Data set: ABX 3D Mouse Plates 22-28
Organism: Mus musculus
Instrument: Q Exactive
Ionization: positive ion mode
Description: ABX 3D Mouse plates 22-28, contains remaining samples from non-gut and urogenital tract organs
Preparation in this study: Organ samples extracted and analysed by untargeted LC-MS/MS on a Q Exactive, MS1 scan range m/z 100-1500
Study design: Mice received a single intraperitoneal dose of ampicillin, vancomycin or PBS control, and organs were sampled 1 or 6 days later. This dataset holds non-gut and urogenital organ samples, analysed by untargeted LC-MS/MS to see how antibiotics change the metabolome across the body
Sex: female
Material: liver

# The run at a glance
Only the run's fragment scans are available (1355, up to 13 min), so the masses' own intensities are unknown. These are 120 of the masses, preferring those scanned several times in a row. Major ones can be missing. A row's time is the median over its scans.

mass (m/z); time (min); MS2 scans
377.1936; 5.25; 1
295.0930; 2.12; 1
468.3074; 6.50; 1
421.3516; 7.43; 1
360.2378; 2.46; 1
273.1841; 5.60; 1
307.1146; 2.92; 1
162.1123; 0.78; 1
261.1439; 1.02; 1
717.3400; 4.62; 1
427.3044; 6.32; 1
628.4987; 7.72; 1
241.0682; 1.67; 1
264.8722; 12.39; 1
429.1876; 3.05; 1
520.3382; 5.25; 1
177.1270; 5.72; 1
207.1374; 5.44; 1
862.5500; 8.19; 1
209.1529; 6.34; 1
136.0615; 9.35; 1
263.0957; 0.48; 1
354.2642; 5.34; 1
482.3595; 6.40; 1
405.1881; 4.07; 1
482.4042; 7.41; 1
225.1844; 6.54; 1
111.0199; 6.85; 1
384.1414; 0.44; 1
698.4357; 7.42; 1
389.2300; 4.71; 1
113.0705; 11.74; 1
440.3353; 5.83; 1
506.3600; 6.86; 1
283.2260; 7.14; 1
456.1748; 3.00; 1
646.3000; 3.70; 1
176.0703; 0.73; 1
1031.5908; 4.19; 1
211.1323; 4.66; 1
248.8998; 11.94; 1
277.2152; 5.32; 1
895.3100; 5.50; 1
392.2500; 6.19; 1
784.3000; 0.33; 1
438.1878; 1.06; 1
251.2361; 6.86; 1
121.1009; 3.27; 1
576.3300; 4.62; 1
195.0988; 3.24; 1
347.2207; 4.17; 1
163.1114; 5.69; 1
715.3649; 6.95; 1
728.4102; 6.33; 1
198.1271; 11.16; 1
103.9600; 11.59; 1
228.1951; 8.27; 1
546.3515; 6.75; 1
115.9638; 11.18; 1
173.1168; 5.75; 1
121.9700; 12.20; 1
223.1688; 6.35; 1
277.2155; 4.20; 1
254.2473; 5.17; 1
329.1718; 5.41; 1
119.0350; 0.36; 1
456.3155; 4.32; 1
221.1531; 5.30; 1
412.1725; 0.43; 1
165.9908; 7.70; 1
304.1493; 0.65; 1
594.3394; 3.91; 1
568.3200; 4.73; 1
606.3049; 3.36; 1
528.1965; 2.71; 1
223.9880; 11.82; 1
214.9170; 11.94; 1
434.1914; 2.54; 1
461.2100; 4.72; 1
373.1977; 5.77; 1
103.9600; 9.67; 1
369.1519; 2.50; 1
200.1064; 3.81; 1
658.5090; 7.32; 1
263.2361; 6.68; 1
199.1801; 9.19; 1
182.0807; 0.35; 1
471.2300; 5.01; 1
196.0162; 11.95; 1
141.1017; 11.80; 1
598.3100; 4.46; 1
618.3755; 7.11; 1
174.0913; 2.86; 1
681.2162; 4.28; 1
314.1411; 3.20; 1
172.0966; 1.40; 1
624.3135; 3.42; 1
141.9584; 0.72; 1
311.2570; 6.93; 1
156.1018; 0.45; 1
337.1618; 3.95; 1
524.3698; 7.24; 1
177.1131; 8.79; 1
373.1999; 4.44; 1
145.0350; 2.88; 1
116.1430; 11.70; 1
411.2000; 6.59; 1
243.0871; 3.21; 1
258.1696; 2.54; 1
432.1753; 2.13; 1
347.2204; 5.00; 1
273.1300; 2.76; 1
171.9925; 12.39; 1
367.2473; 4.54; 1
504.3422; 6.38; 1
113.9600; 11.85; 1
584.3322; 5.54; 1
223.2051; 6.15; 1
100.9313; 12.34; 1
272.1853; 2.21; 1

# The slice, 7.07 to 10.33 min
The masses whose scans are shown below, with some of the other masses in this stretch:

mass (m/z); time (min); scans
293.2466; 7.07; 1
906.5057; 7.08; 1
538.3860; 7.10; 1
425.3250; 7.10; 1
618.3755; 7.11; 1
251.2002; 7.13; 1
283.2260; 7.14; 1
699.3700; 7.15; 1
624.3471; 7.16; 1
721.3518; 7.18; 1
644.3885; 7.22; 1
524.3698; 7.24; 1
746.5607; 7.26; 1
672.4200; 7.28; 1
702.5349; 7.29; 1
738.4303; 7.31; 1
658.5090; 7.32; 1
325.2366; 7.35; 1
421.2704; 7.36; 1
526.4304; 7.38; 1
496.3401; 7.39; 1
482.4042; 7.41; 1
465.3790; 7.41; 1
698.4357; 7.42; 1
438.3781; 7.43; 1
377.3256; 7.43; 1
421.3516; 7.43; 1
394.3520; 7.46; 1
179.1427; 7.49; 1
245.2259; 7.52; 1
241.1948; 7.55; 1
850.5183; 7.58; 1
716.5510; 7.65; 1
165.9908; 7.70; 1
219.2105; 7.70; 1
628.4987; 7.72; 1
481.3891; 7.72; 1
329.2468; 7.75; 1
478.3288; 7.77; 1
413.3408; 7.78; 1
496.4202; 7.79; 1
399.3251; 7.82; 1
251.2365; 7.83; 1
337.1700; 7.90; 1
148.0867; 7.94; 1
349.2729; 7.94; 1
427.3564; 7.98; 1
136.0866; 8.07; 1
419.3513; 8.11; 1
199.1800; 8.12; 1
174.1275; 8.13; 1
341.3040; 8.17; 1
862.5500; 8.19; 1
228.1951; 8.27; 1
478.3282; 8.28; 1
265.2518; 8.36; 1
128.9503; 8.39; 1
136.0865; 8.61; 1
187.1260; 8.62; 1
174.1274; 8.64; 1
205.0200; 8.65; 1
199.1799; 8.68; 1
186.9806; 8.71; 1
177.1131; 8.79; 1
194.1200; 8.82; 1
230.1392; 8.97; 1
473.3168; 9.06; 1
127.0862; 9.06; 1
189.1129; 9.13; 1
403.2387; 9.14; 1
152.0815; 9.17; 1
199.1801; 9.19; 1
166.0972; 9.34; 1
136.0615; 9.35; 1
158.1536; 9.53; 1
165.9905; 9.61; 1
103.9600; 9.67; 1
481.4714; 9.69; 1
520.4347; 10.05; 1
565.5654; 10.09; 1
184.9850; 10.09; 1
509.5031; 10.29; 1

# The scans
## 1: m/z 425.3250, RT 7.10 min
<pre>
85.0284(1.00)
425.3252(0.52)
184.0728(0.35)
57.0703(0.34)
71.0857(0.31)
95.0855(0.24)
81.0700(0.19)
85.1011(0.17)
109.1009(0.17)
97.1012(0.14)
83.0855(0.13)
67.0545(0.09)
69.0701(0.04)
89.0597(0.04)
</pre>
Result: By mass alone: 109.1009 C8H13+, 97.1012 C7H13+, 95.0855 C7H11+, 85.1011 C6H13+, 85.0284 C4H5O2+, 83.0855 C6H11+, 81.0700 C6H9+, 71.0857 C5H11+, 67.0545 C5H7+, 57.0703 C4H9+.

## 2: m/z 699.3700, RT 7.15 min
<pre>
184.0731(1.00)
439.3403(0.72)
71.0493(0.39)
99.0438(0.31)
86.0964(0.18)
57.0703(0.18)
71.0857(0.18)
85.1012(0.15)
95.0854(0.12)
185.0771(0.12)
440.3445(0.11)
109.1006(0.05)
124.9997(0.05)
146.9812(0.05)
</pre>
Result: Formula candidates: C41H49F2N4O4+ 0.46; C38H50F3N4O5+ 0.41. By mass alone: 109.1006 C8H13+, 99.0438 C5H7O2+, 95.0854 C7H11+, 86.0964 C5H12N+, 85.1012 C6H13+, 71.0857 C5H11+, 71.0493 C4H7O+, 57.0703 C4H9+.

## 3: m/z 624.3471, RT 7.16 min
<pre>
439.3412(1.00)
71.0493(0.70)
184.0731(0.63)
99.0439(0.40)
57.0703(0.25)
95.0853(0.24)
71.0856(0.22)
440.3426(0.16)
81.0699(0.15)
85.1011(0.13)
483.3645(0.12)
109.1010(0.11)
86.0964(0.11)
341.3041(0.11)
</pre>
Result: A weak lead: PS 23:1;O, C29H54NO11P, [M+H]+. Confidence 0.72.
Peak assignments: 57.0703 = C4H9+; 71.0493 = C4H7O+; 71.0856 = C5H11+; 81.0699 = C6H9+; 85.1011 = C6H13+; 86.0964 = C5H12N+; 95.0853 = C7H11+; 99.0439 = C5H7O2+; 109.1010 = C8H13+; 184.0731 = C5H15NO4P+; 341.3041 = C21H41O3+; 439.3412 = C26H47O5+

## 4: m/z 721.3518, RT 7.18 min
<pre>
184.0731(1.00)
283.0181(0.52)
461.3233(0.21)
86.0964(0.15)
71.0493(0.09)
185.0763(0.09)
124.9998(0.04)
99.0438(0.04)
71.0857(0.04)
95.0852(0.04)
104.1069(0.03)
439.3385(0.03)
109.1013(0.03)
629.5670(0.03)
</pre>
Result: By mass alone: 86.0964 C5H12N+, 71.0493 C4H7O+.

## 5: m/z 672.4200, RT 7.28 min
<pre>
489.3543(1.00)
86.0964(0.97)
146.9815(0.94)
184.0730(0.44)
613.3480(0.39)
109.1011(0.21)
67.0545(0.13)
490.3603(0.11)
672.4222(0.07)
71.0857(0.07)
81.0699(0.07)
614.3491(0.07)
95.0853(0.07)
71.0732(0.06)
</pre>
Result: A weak lead: PC 25:1;O, C33H64NO9P, [M+Na]+. Confidence 0.50.
Peak assignments: 67.0545 = C5H7+; 71.0857 = C5H11+; 81.0699 = C6H9+; 86.0964 = C5H12N+; 95.0853 = C7H11+; 109.1011 = C8H13+; 146.9815 = C2H5NaO4P+; 489.3543 = C28H50NaO5+; 613.3480 = C30H55NaO9P+ loss of C3H9N; 672.4222 = C33H64NNaO9P+ precursor

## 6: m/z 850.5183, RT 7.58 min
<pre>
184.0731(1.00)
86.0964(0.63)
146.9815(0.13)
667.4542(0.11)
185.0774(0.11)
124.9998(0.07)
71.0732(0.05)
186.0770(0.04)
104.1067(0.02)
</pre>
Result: Tentative composition C44H78NNaO11P+. Confidence 0.69.
Peak assignments: 86.0964 = C5H12N+; 146.9815 = C2H5NaO4P+

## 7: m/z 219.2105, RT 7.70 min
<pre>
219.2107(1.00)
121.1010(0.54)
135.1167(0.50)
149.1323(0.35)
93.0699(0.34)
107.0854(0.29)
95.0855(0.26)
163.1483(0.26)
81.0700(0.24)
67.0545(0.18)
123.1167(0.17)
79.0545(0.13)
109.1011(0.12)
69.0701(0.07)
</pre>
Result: Composition C16H27+; not identified further. Confidence 1.00.
Peak assignments: 67.0545 = C5H7+; 69.0701 = C5H9+; 79.0545 = C6H7+; 81.0700 = C6H9+; 93.0699 = C7H9+; 95.0855 = C7H11+; 107.0854 = C8H11+; 109.1011 = C8H13+; 121.1010 = C9H13+ loss of C7H14; 123.1167 = C9H15+ loss of C7H12; 135.1167 = C10H15+ loss of C6H12; 149.1323 = C11H17+ loss of C5H10; 163.1483 = C12H19+ loss of C4H8; 219.2107 = C16H27+ precursor

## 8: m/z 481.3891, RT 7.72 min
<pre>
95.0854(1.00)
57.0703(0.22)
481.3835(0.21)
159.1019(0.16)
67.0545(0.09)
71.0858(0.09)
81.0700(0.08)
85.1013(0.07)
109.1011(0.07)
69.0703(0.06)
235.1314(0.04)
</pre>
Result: Formula candidates: C29H53O5+ 0.49; C30H49N4O+ 0.19. By mass alone: 159.1019 C8H15O3+, 109.1011 C8H13+, 95.0854 C7H11+, 85.1013 C6H13+, 81.0700 C6H9+, 71.0858 C5H11+, 69.0703 C5H9+, 67.0545 C5H7+, 57.0703 C4H9+.

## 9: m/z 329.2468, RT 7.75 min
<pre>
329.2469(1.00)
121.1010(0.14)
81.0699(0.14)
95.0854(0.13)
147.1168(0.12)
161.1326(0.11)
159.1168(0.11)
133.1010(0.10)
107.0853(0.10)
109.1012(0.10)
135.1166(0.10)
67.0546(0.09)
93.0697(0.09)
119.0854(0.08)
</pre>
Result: Composition C22H33O2+; not identified further. Confidence 1.00.
Peak assignments: 67.0546 = C5H7+; 81.0699 = C6H9+; 93.0697 = C7H9+; 95.0854 = C7H11+; 107.0853 = C8H11+; 109.1012 = C8H13+; 119.0854 = C9H11+; 121.1010 = C9H13+; 133.1010 = C10H13+; 135.1166 = C10H15+; 147.1168 = C11H15+; 159.1168 = C12H15+; 161.1326 = C12H17+; 329.2469 = C22H33O2+ precursor

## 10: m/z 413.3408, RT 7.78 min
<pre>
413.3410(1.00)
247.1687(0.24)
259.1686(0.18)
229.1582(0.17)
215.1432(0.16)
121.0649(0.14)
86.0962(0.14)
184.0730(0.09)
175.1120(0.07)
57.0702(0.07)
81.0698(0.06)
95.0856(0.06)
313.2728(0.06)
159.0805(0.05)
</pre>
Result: By mass alone: 121.0649 C8H9O+, 95.0856 C7H11+, 86.0962 C5H12N+, 81.0698 C6H9+, 57.0702 C4H9+.

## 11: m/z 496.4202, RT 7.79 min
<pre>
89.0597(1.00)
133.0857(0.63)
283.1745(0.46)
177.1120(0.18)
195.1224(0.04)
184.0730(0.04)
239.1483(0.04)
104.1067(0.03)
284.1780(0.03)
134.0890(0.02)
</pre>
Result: Ion C26H58NO7+, likely [M+NH4]+ of C26H54O7; structure open. Confidence 0.92. Likely class: Organooxygen compounds.
Peak assignments: 195.1224 = C8H19O5+; 283.1745 = C12H27O7+

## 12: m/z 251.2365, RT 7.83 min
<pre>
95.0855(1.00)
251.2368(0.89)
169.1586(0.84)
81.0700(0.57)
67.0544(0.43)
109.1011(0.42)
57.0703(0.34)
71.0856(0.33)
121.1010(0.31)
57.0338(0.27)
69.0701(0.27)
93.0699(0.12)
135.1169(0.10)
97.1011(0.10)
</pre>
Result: Composition C17H31O+; not identified further. Confidence 1.00. Likely class: Organooxygen compounds.
Peak assignments: 57.0338 = C3H5O+; 57.0703 = C4H9+; 67.0544 = C5H7+; 69.0701 = C5H9+; 71.0856 = C5H11+; 81.0700 = C6H9+; 93.0699 = C7H9+; 95.0855 = C7H11+; 97.1011 = C7H13+; 109.1011 = C8H13+; 121.1010 = C9H13+; 135.1169 = C10H15+; 169.1586 = C11H21O+ loss of C6H10; 251.2368 = C17H31O+ precursor

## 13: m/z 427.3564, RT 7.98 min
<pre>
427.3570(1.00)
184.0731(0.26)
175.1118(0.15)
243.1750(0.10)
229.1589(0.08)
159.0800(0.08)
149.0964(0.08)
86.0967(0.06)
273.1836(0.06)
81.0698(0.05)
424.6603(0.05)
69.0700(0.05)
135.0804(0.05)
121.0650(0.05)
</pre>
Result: By mass alone: 149.0964 C10H13O+, 135.0804 C9H11O+, 121.0650 C8H9O+, 86.0967 C5H12N+, 81.0698 C6H9+, 69.0700 C5H9+.

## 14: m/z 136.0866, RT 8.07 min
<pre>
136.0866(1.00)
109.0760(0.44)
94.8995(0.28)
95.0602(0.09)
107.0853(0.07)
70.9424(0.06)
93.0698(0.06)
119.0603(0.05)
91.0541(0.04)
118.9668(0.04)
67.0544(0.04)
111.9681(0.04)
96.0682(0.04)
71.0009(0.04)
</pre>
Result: Composition C7H10N3+; not identified further. Confidence 1.00.
Peak assignments: 67.0544 = C5H7+ loss of C2H3N3; 95.0602 = C5H7N2+ loss of C2H3N; 109.0760 = C6H9N2+ loss of HCN; 119.0603 = C7H7N2+ loss of NH3; 136.0866 = C7H10N3+ precursor

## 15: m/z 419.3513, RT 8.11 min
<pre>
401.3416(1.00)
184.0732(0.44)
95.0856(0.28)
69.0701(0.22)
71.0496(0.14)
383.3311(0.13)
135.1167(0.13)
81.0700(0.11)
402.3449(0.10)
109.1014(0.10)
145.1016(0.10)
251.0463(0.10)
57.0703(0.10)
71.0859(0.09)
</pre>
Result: Neutral losses: H2O to 401.3416, 2 H2O to 383.3311. By mass alone: 145.1016 C11H13+, 135.1167 C10H15+, 109.1014 C8H13+, 95.0856 C7H11+, 81.0700 C6H9+, 71.0859 C5H11+, 71.0496 C4H7O+, 69.0701 C5H9+, 57.0703 C4H9+.

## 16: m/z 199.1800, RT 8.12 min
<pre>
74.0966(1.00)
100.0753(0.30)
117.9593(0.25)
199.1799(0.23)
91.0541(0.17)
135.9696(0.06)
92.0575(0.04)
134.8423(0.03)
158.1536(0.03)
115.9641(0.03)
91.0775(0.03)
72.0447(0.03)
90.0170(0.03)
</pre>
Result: Ion C11H23N2O+, likely [M+H]+ of C11H22N2O; structure open. Confidence 0.95.
Candidates for C11H22N2O [M+H]+, with the chance of each: 3-cyclohexyl-1,1-diethylurea, CCN(CC)C(=O)NC1CCCCC1 0.38; not listed 0.62
Peak assignments: 74.0966 = C4H12N+; 91.0541 = C7H7+; 100.0753 = C5H10NO+ loss of C6H13N; 199.1799 = C11H23N2O+ precursor

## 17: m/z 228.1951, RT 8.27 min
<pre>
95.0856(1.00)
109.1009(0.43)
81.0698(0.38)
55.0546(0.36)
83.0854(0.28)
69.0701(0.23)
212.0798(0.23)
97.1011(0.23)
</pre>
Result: Composition C13H26NO2+; not identified further. Confidence 1.00.
Peak assignments: 55.0546 = C4H7+; 69.0701 = C5H9+; 81.0698 = C6H9+; 83.0854 = C6H11+; 95.0856 = C7H11+; 97.1011 = C7H13+; 109.1009 = C8H13+

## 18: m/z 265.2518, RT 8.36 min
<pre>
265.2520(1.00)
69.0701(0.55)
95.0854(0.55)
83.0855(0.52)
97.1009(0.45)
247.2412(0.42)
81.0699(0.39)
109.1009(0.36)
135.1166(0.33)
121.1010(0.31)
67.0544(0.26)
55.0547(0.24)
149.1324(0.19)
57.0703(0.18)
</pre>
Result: Composition C18H33O+; not identified further. Confidence 1.00.
Peak assignments: 55.0547 = C4H7+; 57.0703 = C4H9+; 67.0544 = C5H7+; 69.0701 = C5H9+; 81.0699 = C6H9+; 83.0855 = C6H11+; 95.0854 = C7H11+; 97.1009 = C7H13+; 109.1009 = C8H13+; 121.1010 = C9H13+; 135.1166 = C10H15+; 149.1324 = C11H17+; 247.2412 = C18H31+ loss of H2O; 265.2520 = C18H33O+ precursor

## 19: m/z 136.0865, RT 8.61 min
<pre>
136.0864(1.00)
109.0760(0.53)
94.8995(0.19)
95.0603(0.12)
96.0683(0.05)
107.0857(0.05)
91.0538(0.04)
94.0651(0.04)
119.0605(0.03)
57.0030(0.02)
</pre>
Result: Composition C7H10N3+; not identified further. Confidence 1.00.
Peak assignments: 94.0651 = C6H8N+ loss of CH2N2; 95.0603 = C5H7N2+ loss of C2H3N; 109.0760 = C6H9N2+ loss of HCN; 119.0605 = C7H7N2+ loss of NH3; 136.0864 = C7H10N3+ precursor

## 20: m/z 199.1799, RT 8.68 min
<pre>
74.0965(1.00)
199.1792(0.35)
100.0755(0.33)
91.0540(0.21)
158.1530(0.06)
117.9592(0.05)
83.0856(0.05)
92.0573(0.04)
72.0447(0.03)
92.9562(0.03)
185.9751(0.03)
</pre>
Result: Ion C11H23N2O+, likely [M+H]+ of C11H22N2O; structure open. Confidence 0.93. Likely class: Organic carbonic acids and derivatives.
Candidates for C11H22N2O [M+H]+, with the chance of each: 3-cyclohexyl-1,1-diethylurea, CCN(CC)C(=O)NC1CCCCC1 0.20; not listed 0.80
Peak assignments: 74.0965 = C4H12N+; 83.0856 = C6H11+; 91.0540 = C7H7+; 100.0755 = C5H10NO+ loss of C6H13N; 158.1530 = C9H20NO+ loss of C2H3N; 199.1792 = C11H23N2O+ precursor

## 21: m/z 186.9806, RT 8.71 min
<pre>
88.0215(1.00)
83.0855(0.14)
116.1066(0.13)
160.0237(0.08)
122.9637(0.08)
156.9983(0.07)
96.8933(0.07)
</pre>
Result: Likely inorganic or metal-containing ion. This scan alone may not settle the call. Confidence 0.78.

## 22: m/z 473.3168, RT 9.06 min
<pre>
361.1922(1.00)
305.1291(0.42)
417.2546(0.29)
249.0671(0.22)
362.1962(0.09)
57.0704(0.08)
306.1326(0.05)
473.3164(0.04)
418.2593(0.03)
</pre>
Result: Ion C29H46O3P+, likely [M+H]+ of C29H45O3P; structure open. Confidence 0.94. Likely class: Benzene and substituted derivatives.
Candidates for C29H45O3P [M+H]+, with the chance of each: CC(C)(C)c1ccc(OP(C)(=O)Oc2ccc(C(C)(C)C)cc2C(C)(C)C)c(C(C)(C)C)c1 0.25; bis(2,4-ditert-butylphenyl) methyl phosphite, COP(Oc1ccc(C(C)(C)C)cc1C(C)(C)C)Oc1ccc(C(C)(C)C)cc1C(C)(C)C 0.14; Cc1cc(C(C)(C)C)c(OP(O)Oc2ccc(C(C)(C)C)cc2C(C)(C)C)c(C(C)(C)C)c1 0.11; not listed 0.50
Peak assignments: 57.0704 = C4H9+; 249.0671 = C13H14O3P+; 305.1291 = C17H22O3P+; 361.1922 = C21H30O3P+; 417.2546 = C25H38O3P+ loss of C4H8; 473.3164 = C29H46O3P+ precursor

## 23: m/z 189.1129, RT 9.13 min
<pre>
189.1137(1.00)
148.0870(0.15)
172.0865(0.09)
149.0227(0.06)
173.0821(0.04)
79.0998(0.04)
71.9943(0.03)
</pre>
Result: Composition C10H13N4+; not identified further. Confidence 0.99.
Peak assignments: 148.0870 = C8H10N3+ loss of C2H3N; 172.0865 = C10H10N3+ loss of NH3; 173.0821 = C9H9N4+ loss of CH4; 189.1137 = C10H13N4+ precursor

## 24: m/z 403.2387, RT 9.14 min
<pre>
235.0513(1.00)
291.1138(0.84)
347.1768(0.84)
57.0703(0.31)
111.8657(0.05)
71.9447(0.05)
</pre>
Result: Ion C24H36O3P+, likely [M+H]+ of C24H35O3P; structure open. Confidence 0.97. Likely class: Benzene and substituted derivatives.
Candidates for C24H35O3P [M+H]+, with the chance of each: CC(C)(C)c1ccc(OP(O)Oc2ccc(C(C)(C)C)cc2C(C)(C)C)cc1 0.12; CC(C)(C)c1ccc(OP(O)Oc2ccccc2C(C)(C)C)c(C(C)(C)C)c1 0.09; CCCCOP(Oc1ccc(C(C)(C)C)cc1)Oc1ccc(C(C)(C)C)cc1 (in silico) 0.04; not listed 0.75
Peak assignments: 57.0703 = C4H9+; 235.0513 = C12H12O3P+; 291.1138 = C16H20O3P+; 347.1768 = C20H28O3P+ loss of C4H8

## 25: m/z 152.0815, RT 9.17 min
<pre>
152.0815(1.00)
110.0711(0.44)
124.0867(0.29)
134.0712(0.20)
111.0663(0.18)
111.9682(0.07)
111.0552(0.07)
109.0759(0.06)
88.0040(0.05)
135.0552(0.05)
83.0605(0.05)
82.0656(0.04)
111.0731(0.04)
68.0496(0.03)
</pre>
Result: Composition C7H10N3O+; not identified further. Confidence 1.00.
Peak assignments: 68.0496 = C4H6N+ loss of C3H4N2O; 82.0656 = C5H8N+ loss of C2H2N2O; 83.0605 = C4H7N2+ loss of C3H3NO; 109.0759 = C6H9N2+ loss of HNCO; 110.0711 = C5H8N3+ loss of C2H2O; 111.0552 = C5H7N2O+ loss of C2H3N; 124.0867 = C6H10N3+ loss of CO; 134.0712 = C7H8N3+ loss of H2O; 135.0552 = C7H7N2O+ loss of NH3; 152.0815 = C7H10N3O+ precursor

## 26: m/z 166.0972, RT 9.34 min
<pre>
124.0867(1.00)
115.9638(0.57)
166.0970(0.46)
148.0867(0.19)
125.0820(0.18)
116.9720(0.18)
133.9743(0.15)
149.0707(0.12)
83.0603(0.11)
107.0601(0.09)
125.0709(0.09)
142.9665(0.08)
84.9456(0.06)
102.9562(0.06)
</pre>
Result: Ion C8H12N3O+, likely [M+H]+ of C8H11N3O; structure open. Confidence 0.93.
Peak assignments: 83.0603 = C4H7N2+ loss of C4H5NO; 107.0601 = C6H7N2+ loss of C2H5NO; 124.0867 = C6H10N3+ loss of C2H2O; 125.0709 = C6H9N2O+ loss of C2H3N; 148.0867 = C8H10N3+ loss of H2O; 149.0707 = C8H9N2O+ loss of NH3; 166.0970 = C8H12N3O+ precursor

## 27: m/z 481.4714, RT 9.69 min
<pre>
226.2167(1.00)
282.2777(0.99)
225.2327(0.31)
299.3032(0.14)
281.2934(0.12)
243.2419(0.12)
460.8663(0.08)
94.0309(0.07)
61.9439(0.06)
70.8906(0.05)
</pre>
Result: Ion C30H61N2O2+, likely [M+H]+ of C30H60N2O2; structure open. Confidence 0.95.
Candidates for C30H60N2O2 [M+H]+, with the chance of each: CCCCCCCCCCCCCCCC(=O)NCCNC(=O)CCCCCCCCCCC (in silico) 0.18; not listed 0.82
Peak assignments: 225.2327 = C14H29N2+; 226.2167 = C14H28NO+; 243.2419 = C14H31N2O+; 282.2777 = C18H36NO+

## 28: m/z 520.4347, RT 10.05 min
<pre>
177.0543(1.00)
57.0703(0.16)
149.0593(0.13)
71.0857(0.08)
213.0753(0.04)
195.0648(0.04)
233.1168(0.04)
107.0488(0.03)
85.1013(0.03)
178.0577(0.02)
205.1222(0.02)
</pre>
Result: Ion C32H58NO4+, likely [M+NH4]+ of C32H54O4; structure open. Confidence 0.99.
Peak assignments: 57.0703 = C4H9+; 71.0857 = C5H11+; 149.0593 = C9H9O2+; 177.0543 = C10H9O3+

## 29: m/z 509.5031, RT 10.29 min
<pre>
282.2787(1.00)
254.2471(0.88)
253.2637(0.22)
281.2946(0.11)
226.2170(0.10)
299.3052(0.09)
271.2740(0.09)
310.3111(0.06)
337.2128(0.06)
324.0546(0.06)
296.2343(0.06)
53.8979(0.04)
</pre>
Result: Ion C32H65N2O2+, likely [M+H]+ of C32H64N2O2; structure open. Confidence 0.93.
Candidates for C32H64N2O2 [M+H]+, with the chance of each: N-[2-(tetradecanoylamino)ethyl]hexadecanamide, CCCCCCCCCCCCCCCC(=O)NCCNC(=O)CCCCCCCCCCCCC 0.50; not listed 0.50
Peak assignments: 226.2170 = C14H28NO+; 253.2637 = C16H33N2+; 254.2471 = C16H32NO+; 271.2740 = C16H35N2O+; 281.2946 = C18H37N2+; 282.2787 = C18H36NO+; 299.3052 = C18H39N2O+; 310.3111 = C20H40NO+

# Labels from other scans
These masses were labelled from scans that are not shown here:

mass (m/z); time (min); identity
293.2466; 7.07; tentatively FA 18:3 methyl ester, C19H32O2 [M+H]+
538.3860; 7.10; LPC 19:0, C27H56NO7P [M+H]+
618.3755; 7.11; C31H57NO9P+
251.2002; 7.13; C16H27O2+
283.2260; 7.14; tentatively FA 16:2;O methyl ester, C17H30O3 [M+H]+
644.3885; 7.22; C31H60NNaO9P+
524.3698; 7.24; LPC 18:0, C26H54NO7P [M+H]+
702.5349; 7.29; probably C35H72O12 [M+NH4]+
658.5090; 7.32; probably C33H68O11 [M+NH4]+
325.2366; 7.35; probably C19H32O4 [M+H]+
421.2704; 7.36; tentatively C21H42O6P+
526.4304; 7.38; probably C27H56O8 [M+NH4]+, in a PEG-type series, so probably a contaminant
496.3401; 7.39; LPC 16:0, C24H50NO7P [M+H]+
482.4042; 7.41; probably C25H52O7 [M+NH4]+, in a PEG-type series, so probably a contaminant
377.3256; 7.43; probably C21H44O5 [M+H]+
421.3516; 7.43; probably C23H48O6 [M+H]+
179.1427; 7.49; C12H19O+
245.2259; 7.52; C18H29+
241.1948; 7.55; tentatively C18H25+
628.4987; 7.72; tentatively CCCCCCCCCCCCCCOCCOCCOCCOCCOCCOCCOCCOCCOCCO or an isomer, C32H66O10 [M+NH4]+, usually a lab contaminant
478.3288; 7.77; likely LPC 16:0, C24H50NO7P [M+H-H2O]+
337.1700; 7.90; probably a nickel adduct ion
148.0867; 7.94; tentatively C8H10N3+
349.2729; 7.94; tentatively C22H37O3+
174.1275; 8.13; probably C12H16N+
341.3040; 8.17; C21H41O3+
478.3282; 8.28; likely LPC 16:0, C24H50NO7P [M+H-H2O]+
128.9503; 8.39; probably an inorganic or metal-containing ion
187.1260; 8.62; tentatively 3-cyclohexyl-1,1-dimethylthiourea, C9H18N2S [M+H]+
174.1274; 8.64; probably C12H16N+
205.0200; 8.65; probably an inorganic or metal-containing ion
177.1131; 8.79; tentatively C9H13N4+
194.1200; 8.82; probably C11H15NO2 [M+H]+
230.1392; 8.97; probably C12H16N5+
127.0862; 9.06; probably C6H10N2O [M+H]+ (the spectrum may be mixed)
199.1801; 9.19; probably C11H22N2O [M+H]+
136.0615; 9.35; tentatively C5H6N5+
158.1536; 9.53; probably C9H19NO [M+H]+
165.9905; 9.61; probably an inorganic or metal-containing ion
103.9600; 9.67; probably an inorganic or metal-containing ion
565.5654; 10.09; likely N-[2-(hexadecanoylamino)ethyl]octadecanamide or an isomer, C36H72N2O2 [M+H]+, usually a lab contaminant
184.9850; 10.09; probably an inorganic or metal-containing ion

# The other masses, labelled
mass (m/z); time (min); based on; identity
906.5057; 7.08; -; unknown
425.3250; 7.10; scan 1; unknown
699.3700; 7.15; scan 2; unknown
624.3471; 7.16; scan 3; tentatively PS 23:1;O, C29H54NO11P [M+H]+
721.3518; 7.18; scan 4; unknown
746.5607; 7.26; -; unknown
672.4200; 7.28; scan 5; tentatively PC 25:1;O, C33H64NO9P [M+Na]+
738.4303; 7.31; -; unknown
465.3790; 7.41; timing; probably [M+H]+ of the molecule that gives 482.4042 (C25H52O7), in a PEG-type series, so probably a contaminant
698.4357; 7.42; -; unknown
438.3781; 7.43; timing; probably [M+NH4]+ of the molecule that gives 421.3516 (C23H48O6)
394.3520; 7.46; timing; probably [M+NH4]+ of the molecule that gives 377.3256 (C21H44O5)
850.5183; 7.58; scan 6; tentatively C44H78NNaO11P+
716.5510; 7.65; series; probably a PEG-type polymer or detergent, one of a series 44.026 Da apart in neutral mass
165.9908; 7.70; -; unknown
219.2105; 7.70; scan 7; C16H27+
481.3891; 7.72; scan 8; unknown
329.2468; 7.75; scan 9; C22H33O2+
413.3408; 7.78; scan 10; unknown
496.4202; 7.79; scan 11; probably C26H54O7 [M+NH4]+, in a PEG-type series, so probably a contaminant
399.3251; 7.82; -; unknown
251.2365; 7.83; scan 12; C17H31O+
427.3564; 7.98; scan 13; unknown
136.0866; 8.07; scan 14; C7H10N3+
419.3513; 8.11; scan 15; unknown
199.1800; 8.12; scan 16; probably C11H22N2O [M+H]+
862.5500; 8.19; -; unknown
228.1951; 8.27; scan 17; C13H26NO2+
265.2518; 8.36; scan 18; C18H33O+
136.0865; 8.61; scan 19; C7H10N3+
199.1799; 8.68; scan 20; probably C11H22N2O [M+H]+
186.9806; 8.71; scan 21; probably an inorganic or metal-containing ion
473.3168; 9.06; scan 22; probably C29H45O3P [M+H]+
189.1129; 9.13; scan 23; C10H13N4+
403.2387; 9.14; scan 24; probably C24H35O3P [M+H]+
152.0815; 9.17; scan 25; C7H10N3O+
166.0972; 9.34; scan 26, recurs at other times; probably C8H11N3O [M+H]+ (perhaps background, or a peak's tail)
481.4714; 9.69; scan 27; probably C30H60N2O2 [M+H]+
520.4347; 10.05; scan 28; probably C32H54O4 [M+NH4]+
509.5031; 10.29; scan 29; probably C32H64N2O2 [M+H]+

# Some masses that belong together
- At 7.41 min, 2 masses probably come from one molecule, C25H52O7, in a PEG-type series, so probably a contaminant: 482.4042 [M+NH4]+ and 465.3790 [M+H]+.
- At 7.43 min, 2 masses probably come from one molecule, C21H44O5: 377.3256 [M+H]+ and 394.3520 [M+NH4]+.
- At 7.43 min, 2 masses probably come from one molecule, C23H48O6: 421.3516 [M+H]+ and 438.3781 [M+NH4]+.